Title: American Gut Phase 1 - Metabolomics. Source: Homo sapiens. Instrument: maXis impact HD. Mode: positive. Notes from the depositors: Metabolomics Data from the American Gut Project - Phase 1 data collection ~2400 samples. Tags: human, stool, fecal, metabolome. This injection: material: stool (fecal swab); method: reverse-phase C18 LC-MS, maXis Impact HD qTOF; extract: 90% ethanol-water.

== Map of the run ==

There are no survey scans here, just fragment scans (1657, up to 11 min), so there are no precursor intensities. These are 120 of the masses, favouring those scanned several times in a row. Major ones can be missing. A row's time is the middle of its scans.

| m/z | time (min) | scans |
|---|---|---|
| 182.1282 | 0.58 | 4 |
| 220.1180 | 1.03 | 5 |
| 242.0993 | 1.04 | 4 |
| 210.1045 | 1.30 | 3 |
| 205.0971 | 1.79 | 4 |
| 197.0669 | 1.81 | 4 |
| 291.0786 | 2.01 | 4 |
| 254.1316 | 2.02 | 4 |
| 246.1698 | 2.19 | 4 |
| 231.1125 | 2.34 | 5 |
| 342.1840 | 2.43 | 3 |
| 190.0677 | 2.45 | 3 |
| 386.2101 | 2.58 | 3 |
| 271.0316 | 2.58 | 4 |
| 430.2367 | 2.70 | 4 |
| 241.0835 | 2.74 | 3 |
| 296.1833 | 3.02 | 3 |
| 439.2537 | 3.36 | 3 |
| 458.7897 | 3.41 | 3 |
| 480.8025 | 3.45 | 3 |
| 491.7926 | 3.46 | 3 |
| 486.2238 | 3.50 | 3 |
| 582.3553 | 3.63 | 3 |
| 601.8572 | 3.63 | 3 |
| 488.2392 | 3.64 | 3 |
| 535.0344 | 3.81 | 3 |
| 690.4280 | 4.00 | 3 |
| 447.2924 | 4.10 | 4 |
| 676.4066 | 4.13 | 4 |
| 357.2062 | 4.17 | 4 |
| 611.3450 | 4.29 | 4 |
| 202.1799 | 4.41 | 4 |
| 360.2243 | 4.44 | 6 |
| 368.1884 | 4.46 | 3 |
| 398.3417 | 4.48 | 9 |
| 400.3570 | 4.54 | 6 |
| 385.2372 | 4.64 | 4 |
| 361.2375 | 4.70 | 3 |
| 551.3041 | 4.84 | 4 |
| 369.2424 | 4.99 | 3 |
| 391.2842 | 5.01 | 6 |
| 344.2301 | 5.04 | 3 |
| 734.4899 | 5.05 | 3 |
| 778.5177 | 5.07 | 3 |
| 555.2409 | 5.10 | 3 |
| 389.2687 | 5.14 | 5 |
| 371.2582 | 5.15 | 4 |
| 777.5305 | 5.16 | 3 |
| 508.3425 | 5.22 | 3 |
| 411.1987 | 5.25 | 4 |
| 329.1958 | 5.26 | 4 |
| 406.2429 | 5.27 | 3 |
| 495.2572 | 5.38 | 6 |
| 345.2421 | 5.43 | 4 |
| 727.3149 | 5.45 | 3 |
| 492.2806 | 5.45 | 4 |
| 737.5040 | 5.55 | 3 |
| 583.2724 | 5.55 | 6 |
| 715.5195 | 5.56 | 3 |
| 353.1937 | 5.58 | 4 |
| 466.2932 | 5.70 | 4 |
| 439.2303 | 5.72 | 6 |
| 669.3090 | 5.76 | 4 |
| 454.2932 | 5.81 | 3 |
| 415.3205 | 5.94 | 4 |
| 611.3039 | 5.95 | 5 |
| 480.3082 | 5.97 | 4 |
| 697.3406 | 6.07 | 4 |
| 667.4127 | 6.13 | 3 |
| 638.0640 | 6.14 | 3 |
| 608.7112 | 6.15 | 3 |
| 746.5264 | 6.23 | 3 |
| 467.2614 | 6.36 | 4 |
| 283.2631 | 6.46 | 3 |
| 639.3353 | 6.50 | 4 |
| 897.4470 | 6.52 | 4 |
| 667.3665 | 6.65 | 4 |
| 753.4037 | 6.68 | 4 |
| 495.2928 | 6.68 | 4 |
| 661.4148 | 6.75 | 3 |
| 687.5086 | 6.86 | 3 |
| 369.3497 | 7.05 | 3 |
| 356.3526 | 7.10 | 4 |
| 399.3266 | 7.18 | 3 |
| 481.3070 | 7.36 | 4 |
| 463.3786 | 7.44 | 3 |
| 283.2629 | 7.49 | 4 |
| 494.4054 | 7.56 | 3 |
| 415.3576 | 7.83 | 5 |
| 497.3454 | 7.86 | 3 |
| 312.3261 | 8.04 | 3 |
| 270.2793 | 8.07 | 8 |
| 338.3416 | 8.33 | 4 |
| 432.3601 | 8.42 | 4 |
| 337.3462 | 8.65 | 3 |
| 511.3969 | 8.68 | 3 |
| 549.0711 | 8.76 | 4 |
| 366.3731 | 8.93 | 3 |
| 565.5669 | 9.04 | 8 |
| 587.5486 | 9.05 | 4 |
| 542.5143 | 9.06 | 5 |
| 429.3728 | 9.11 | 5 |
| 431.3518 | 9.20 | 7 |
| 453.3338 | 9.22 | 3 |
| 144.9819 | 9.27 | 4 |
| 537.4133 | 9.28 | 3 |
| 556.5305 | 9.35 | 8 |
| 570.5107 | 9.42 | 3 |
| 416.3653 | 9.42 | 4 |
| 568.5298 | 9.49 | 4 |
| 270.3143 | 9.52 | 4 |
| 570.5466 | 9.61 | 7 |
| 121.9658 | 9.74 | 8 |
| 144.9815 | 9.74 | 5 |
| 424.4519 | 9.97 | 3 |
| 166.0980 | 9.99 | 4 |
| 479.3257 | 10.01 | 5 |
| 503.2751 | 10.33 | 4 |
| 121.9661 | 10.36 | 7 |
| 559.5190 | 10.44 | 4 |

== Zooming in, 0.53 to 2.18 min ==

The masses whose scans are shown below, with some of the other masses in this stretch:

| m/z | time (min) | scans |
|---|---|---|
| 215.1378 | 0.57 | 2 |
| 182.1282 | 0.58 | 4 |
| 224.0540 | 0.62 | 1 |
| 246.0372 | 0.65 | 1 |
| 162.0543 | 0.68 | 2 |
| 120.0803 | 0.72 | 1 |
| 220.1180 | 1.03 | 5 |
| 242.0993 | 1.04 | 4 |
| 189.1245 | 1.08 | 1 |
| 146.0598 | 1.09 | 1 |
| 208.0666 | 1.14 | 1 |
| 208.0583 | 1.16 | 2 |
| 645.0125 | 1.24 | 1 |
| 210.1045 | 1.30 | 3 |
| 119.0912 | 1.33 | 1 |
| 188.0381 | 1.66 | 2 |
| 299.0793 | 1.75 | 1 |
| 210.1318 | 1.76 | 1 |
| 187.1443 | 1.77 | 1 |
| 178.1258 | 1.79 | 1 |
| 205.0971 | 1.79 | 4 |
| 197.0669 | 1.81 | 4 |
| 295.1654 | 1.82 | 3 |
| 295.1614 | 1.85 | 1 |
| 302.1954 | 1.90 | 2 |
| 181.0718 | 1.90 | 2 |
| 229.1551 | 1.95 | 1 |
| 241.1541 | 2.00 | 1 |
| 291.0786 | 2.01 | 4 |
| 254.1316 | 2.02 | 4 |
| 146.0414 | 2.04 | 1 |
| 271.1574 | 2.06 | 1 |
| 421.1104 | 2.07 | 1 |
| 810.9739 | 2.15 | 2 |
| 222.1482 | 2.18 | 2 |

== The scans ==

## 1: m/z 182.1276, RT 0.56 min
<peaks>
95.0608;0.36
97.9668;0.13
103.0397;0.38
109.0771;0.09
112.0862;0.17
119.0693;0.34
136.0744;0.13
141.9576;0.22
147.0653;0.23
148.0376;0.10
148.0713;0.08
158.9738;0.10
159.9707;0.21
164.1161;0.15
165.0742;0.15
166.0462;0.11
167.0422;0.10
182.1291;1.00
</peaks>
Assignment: Best ion formula, uncertain: C9H16N3O+. This scan alone may not settle the call.

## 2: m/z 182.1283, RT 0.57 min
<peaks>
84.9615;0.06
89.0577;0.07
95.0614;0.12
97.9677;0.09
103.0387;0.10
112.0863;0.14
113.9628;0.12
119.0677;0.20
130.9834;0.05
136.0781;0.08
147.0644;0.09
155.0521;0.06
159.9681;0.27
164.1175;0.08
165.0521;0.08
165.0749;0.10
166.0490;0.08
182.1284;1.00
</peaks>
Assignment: Best ion formula, uncertain: C9H16N3O+. This scan alone may not settle the call.

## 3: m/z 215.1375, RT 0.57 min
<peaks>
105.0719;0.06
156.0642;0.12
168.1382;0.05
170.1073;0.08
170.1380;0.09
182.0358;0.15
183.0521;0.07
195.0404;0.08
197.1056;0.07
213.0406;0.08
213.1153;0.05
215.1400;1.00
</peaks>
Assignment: Best ion formula, uncertain: C10H19N2O3+. This scan alone may not settle the call.

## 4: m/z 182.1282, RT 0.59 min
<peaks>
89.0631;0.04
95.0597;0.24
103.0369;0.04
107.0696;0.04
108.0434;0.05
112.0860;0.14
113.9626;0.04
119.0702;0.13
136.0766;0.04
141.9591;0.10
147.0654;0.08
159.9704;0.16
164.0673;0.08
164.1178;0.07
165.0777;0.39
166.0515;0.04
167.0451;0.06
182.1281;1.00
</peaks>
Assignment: Best ion formula, uncertain: C9H16N3O+. This scan alone may not settle the call.

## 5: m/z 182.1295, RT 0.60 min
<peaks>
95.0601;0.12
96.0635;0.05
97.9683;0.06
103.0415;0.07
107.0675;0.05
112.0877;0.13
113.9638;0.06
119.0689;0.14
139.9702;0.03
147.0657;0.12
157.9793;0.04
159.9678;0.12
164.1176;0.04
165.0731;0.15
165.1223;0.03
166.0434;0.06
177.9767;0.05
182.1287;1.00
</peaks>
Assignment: Best ion formula, uncertain: C9H16N3O+. This scan alone may not settle the call.

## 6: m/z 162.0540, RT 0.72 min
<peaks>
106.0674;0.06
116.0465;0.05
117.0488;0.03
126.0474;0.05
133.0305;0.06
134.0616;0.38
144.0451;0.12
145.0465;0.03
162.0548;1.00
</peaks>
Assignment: Best ion formula, uncertain: C9H8NO2+. This scan alone may not settle the call.

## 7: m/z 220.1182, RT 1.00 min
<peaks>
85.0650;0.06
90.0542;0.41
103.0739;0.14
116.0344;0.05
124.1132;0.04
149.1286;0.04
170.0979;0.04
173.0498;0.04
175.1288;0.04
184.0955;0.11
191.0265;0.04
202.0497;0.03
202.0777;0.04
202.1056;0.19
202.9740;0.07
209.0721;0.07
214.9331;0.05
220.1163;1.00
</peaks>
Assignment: [M+H]+ of C9H17NO5; a weak lead is pantothenic acid, CC(C)(CO)C(O)C(=O)NCCC(=O)O or something close to it.

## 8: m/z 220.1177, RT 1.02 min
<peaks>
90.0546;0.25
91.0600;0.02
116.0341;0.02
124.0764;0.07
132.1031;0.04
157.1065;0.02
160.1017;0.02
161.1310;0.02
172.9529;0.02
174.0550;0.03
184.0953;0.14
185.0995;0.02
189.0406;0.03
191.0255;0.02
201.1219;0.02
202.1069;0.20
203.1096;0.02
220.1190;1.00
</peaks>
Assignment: [M+H]+ of C9H17NO5, probably pantothenic acid, CC(C)(CO)C(O)C(=O)NCCC(=O)O. Estimated probability 0.86. Likely class: Organooxygen compounds. This scan alone may not settle the call.
Peak formulas, by exact mass:
  90.0546 C3H8NO2+
  116.0341 C4H6NO3+ (*C(=O)NCCC(=O)O)
  124.0764 C7H10NO+
  184.0953 C9H14NO3+ (2 H2O lost)
  202.1069 C9H16NO4+ (H2O lost)
  220.1190 C9H18NO5+ (precursor)
Chance of each structure for C9H17NO5 [M+H]+:
  pantothenic acid, CC(C)(CO)C(O)C(=O)NCCC(=O)O 0.86
  something else 0.14

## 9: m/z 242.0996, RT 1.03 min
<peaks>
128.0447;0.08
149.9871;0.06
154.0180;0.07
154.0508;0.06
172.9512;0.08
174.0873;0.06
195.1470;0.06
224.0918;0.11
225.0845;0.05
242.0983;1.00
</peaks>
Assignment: Appears at about the same time as scan 8, and together they fit one molecule, C9H17NO5, as [M+H]+ there and [M+Na]+ here. The ion is then C9H17NNaO5+.

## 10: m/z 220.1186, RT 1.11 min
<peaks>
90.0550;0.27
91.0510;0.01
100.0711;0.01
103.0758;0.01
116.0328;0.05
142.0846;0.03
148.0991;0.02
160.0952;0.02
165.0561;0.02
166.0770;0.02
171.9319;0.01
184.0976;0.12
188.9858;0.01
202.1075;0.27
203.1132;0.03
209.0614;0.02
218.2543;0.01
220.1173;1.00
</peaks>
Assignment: [M+H]+ of C9H17NO5, probably pantothenic acid, CC(C)(CO)C(O)C(=O)NCCC(=O)O. Estimated probability 0.86. Likely class: Organooxygen compounds. This scan alone may not settle the call.
Peak formulas, by exact mass:
  90.0550 C3H8NO2+
  103.0758 C5H11O2+ (*C(O)C(C)(C)CO)
  202.1075 C9H16NO4+ (H2O lost)
  220.1173 C9H18NO5+ (precursor)
Chance of each structure for C9H17NO5 [M+H]+:
  pantothenic acid, CC(C)(CO)C(O)C(=O)NCCC(=O)O 0.86
  something else 0.14

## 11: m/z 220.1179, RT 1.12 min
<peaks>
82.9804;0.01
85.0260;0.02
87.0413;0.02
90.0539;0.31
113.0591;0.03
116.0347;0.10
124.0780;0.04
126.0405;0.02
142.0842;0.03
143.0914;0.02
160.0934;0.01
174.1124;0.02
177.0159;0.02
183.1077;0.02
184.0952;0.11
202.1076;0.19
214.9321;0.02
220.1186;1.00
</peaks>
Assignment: [M+H]+ of C9H17NO5, probably pantothenic acid, CC(C)(CO)C(O)C(=O)NCCC(=O)O. Estimated probability 0.87. Likely class: Organooxygen compounds. This scan alone may not settle the call.
Peak formulas, by exact mass:
  90.0539 C3H8NO2+
  113.0591 C6H9O2+
  116.0347 C4H6NO3+ (*C(=O)NCCC(=O)O)
  174.1124 C8H16NO3+ (CH2O2 lost)
  202.1076 C9H16NO4+ (H2O lost)
  220.1186 C9H18NO5+ (precursor)
Chance of each structure for C9H17NO5 [M+H]+:
  pantothenic acid, CC(C)(CO)C(O)C(=O)NCCC(=O)O 0.87
  something else 0.13

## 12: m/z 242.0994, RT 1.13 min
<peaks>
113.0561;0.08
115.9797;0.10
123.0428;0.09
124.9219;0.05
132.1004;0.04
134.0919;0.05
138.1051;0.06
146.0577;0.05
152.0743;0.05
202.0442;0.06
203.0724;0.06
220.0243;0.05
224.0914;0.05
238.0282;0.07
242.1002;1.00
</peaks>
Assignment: Elutes with scan 8, and the two masses fit one molecule, C9H17NO5, as [M+H]+ there and [M+Na]+ here. So this ion is probably C9H17NNaO5+.

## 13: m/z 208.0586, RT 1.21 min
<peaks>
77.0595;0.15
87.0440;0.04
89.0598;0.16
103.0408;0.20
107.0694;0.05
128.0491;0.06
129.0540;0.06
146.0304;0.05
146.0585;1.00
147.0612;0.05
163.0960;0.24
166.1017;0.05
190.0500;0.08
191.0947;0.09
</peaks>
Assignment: By mass alone: 128.0491 C9H6N+, 89.0598 C4H9O2+, 77.0595 C3H9O2+. Commonly read as 89.0598 (polyethylene glycol unit), though other structures fit.

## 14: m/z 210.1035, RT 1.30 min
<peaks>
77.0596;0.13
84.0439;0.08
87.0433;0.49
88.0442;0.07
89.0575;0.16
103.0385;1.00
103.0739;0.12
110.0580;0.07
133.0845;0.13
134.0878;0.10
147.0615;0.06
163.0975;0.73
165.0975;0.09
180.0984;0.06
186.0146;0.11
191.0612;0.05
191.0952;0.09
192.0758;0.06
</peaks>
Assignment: Unknown.

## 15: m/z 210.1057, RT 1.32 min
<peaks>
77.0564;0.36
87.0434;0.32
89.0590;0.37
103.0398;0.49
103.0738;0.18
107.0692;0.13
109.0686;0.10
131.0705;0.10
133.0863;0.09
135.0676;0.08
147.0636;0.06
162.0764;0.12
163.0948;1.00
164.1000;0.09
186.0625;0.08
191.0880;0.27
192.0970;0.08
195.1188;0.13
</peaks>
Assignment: By mass alone: 107.0692 C4H11O3+.

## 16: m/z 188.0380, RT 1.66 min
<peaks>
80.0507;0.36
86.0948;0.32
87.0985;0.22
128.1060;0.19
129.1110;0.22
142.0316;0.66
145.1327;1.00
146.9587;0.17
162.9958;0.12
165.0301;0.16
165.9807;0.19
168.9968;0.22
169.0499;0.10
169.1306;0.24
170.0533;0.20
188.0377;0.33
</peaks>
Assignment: Best ion formula, uncertain: C7H10NO3S+. This scan alone may not settle the call.

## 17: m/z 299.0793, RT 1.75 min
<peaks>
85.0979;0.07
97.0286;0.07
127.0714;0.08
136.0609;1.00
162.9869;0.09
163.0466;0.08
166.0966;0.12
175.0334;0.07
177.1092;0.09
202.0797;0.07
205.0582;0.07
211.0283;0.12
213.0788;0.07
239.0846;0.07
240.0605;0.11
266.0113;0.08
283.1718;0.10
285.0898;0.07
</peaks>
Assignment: By mass alone: 166.0966 C8H12N3O+, 97.0286 C5H5O2+.

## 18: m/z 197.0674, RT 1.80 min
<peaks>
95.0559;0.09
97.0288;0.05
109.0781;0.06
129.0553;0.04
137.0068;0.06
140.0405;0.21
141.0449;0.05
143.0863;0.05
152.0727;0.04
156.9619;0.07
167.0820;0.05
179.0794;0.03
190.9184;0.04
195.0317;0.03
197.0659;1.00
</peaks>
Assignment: The ion is C7H9N4O3+. This scan alone may not settle the call.

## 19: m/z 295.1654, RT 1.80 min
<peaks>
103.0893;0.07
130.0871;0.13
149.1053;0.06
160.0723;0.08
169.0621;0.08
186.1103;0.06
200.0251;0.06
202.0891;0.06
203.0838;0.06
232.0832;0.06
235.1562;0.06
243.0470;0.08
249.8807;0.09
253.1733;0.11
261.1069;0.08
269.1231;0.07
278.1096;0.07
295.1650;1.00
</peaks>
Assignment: Best ion formula, uncertain: C15H23N2O4+. This scan alone may not settle the call.

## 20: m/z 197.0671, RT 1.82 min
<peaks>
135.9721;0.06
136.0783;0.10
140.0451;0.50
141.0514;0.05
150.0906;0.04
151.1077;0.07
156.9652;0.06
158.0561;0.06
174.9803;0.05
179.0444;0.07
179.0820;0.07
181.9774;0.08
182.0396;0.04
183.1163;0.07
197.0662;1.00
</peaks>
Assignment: Ion C7H9N4O3+, likely [M+H]+ of C7H8N4O3; structure open.

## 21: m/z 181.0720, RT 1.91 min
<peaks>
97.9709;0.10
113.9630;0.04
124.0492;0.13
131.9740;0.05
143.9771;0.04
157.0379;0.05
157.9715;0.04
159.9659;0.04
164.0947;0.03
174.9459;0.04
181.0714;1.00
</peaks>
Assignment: The ion is C7H9N4O2+. This scan alone may not settle the call.

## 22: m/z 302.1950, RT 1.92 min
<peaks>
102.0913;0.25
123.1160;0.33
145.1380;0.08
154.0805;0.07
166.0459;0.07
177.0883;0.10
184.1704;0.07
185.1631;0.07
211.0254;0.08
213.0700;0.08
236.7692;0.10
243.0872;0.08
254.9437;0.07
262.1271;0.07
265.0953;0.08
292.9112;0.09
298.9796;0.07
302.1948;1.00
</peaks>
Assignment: Best ion formula, uncertain: C15H28NO5+. This scan alone may not settle the call.

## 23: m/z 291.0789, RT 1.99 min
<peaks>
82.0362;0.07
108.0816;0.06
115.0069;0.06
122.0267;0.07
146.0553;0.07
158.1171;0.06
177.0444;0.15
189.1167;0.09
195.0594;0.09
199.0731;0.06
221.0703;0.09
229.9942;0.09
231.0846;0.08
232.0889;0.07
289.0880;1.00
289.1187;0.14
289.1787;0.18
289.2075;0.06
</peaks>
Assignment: By mass alone: 108.0816 C7H10N+.

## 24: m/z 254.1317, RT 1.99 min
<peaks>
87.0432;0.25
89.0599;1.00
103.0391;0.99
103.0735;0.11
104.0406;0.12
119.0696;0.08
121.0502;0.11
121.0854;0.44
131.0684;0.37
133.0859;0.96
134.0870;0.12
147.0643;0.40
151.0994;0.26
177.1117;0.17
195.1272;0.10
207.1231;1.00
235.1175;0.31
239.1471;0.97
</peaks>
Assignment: Not annotated.

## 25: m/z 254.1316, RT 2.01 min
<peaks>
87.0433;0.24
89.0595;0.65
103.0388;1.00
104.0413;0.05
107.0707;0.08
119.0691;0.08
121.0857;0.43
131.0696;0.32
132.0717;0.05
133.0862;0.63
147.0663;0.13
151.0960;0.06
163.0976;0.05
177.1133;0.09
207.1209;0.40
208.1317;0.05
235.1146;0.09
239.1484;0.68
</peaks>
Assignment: By mass alone: 119.0691 C5H11O3+.

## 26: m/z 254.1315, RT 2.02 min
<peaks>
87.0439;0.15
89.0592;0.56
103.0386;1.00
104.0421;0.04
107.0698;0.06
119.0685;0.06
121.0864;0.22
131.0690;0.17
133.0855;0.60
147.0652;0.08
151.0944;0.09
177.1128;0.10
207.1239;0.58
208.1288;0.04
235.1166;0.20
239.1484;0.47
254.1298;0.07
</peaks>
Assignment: Unknown.

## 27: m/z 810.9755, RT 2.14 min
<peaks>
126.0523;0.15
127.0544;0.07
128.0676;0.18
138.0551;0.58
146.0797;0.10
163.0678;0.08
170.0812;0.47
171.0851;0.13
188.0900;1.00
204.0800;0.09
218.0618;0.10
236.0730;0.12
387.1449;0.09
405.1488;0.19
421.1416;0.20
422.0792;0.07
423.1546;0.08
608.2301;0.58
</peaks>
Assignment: By mass alone: 170.0812 C8H12NO3+, 138.0551 C7H8NO2+.

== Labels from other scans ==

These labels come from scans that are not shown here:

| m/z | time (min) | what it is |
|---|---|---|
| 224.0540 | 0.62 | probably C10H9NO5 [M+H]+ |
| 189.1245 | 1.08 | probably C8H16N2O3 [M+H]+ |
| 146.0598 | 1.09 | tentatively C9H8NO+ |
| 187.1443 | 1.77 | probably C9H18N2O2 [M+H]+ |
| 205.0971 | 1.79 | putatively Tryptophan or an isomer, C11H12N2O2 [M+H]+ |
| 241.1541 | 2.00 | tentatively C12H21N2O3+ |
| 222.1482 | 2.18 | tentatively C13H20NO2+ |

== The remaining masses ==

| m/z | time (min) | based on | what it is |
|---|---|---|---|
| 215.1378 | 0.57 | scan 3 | tentatively C10H19N2O3+ |
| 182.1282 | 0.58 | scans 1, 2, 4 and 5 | tentatively C9H16N3O+ |
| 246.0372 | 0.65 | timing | probably [M+Na]+ of the molecule that gives 224.0540 (C10H9NO5) |
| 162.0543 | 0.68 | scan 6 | tentatively C9H8NO2+ |
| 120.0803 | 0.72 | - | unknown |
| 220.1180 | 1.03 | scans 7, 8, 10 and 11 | likely pantothenic acid, C9H17NO5 [M+H]+ |
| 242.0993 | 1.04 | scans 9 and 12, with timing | probably [M+Na]+ of the molecule that gives 220.1180 (likely pantothenic acid) |
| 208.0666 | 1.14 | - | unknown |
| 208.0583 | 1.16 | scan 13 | unknown |
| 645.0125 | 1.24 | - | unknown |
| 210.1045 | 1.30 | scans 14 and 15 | unknown |
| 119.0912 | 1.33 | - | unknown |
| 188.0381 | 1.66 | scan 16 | tentatively C7H10NO3S+ |
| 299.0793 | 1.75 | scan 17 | unknown |
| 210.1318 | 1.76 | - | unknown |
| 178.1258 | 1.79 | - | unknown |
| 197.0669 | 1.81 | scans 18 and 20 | probably C7H8N4O3 [M+H]+ |
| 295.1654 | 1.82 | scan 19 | tentatively C15H23N2O4+ |
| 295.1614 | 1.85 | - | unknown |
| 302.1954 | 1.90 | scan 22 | tentatively C15H28NO5+ |
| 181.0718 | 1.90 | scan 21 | probably C7H9N4O2+ |
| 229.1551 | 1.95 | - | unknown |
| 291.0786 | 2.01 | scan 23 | unknown |
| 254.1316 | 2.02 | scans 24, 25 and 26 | unknown |
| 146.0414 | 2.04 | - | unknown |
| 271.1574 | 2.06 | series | probably an ethoxylated polymer, in a series 44.026 Da apart in neutral mass |
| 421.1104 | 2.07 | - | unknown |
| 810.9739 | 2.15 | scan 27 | unknown |

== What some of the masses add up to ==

- At 0.62 min, 2 masses probably come from one molecule, C10H9NO5: 224.0540 [M+H]+ and 246.0372 [M+Na]+.
- At 1.03 min, 2 masses probably come from one molecule, likely pantothenic acid (C9H17NO5): 220.1180 [M+H]+ and 242.0993 [M+Na]+.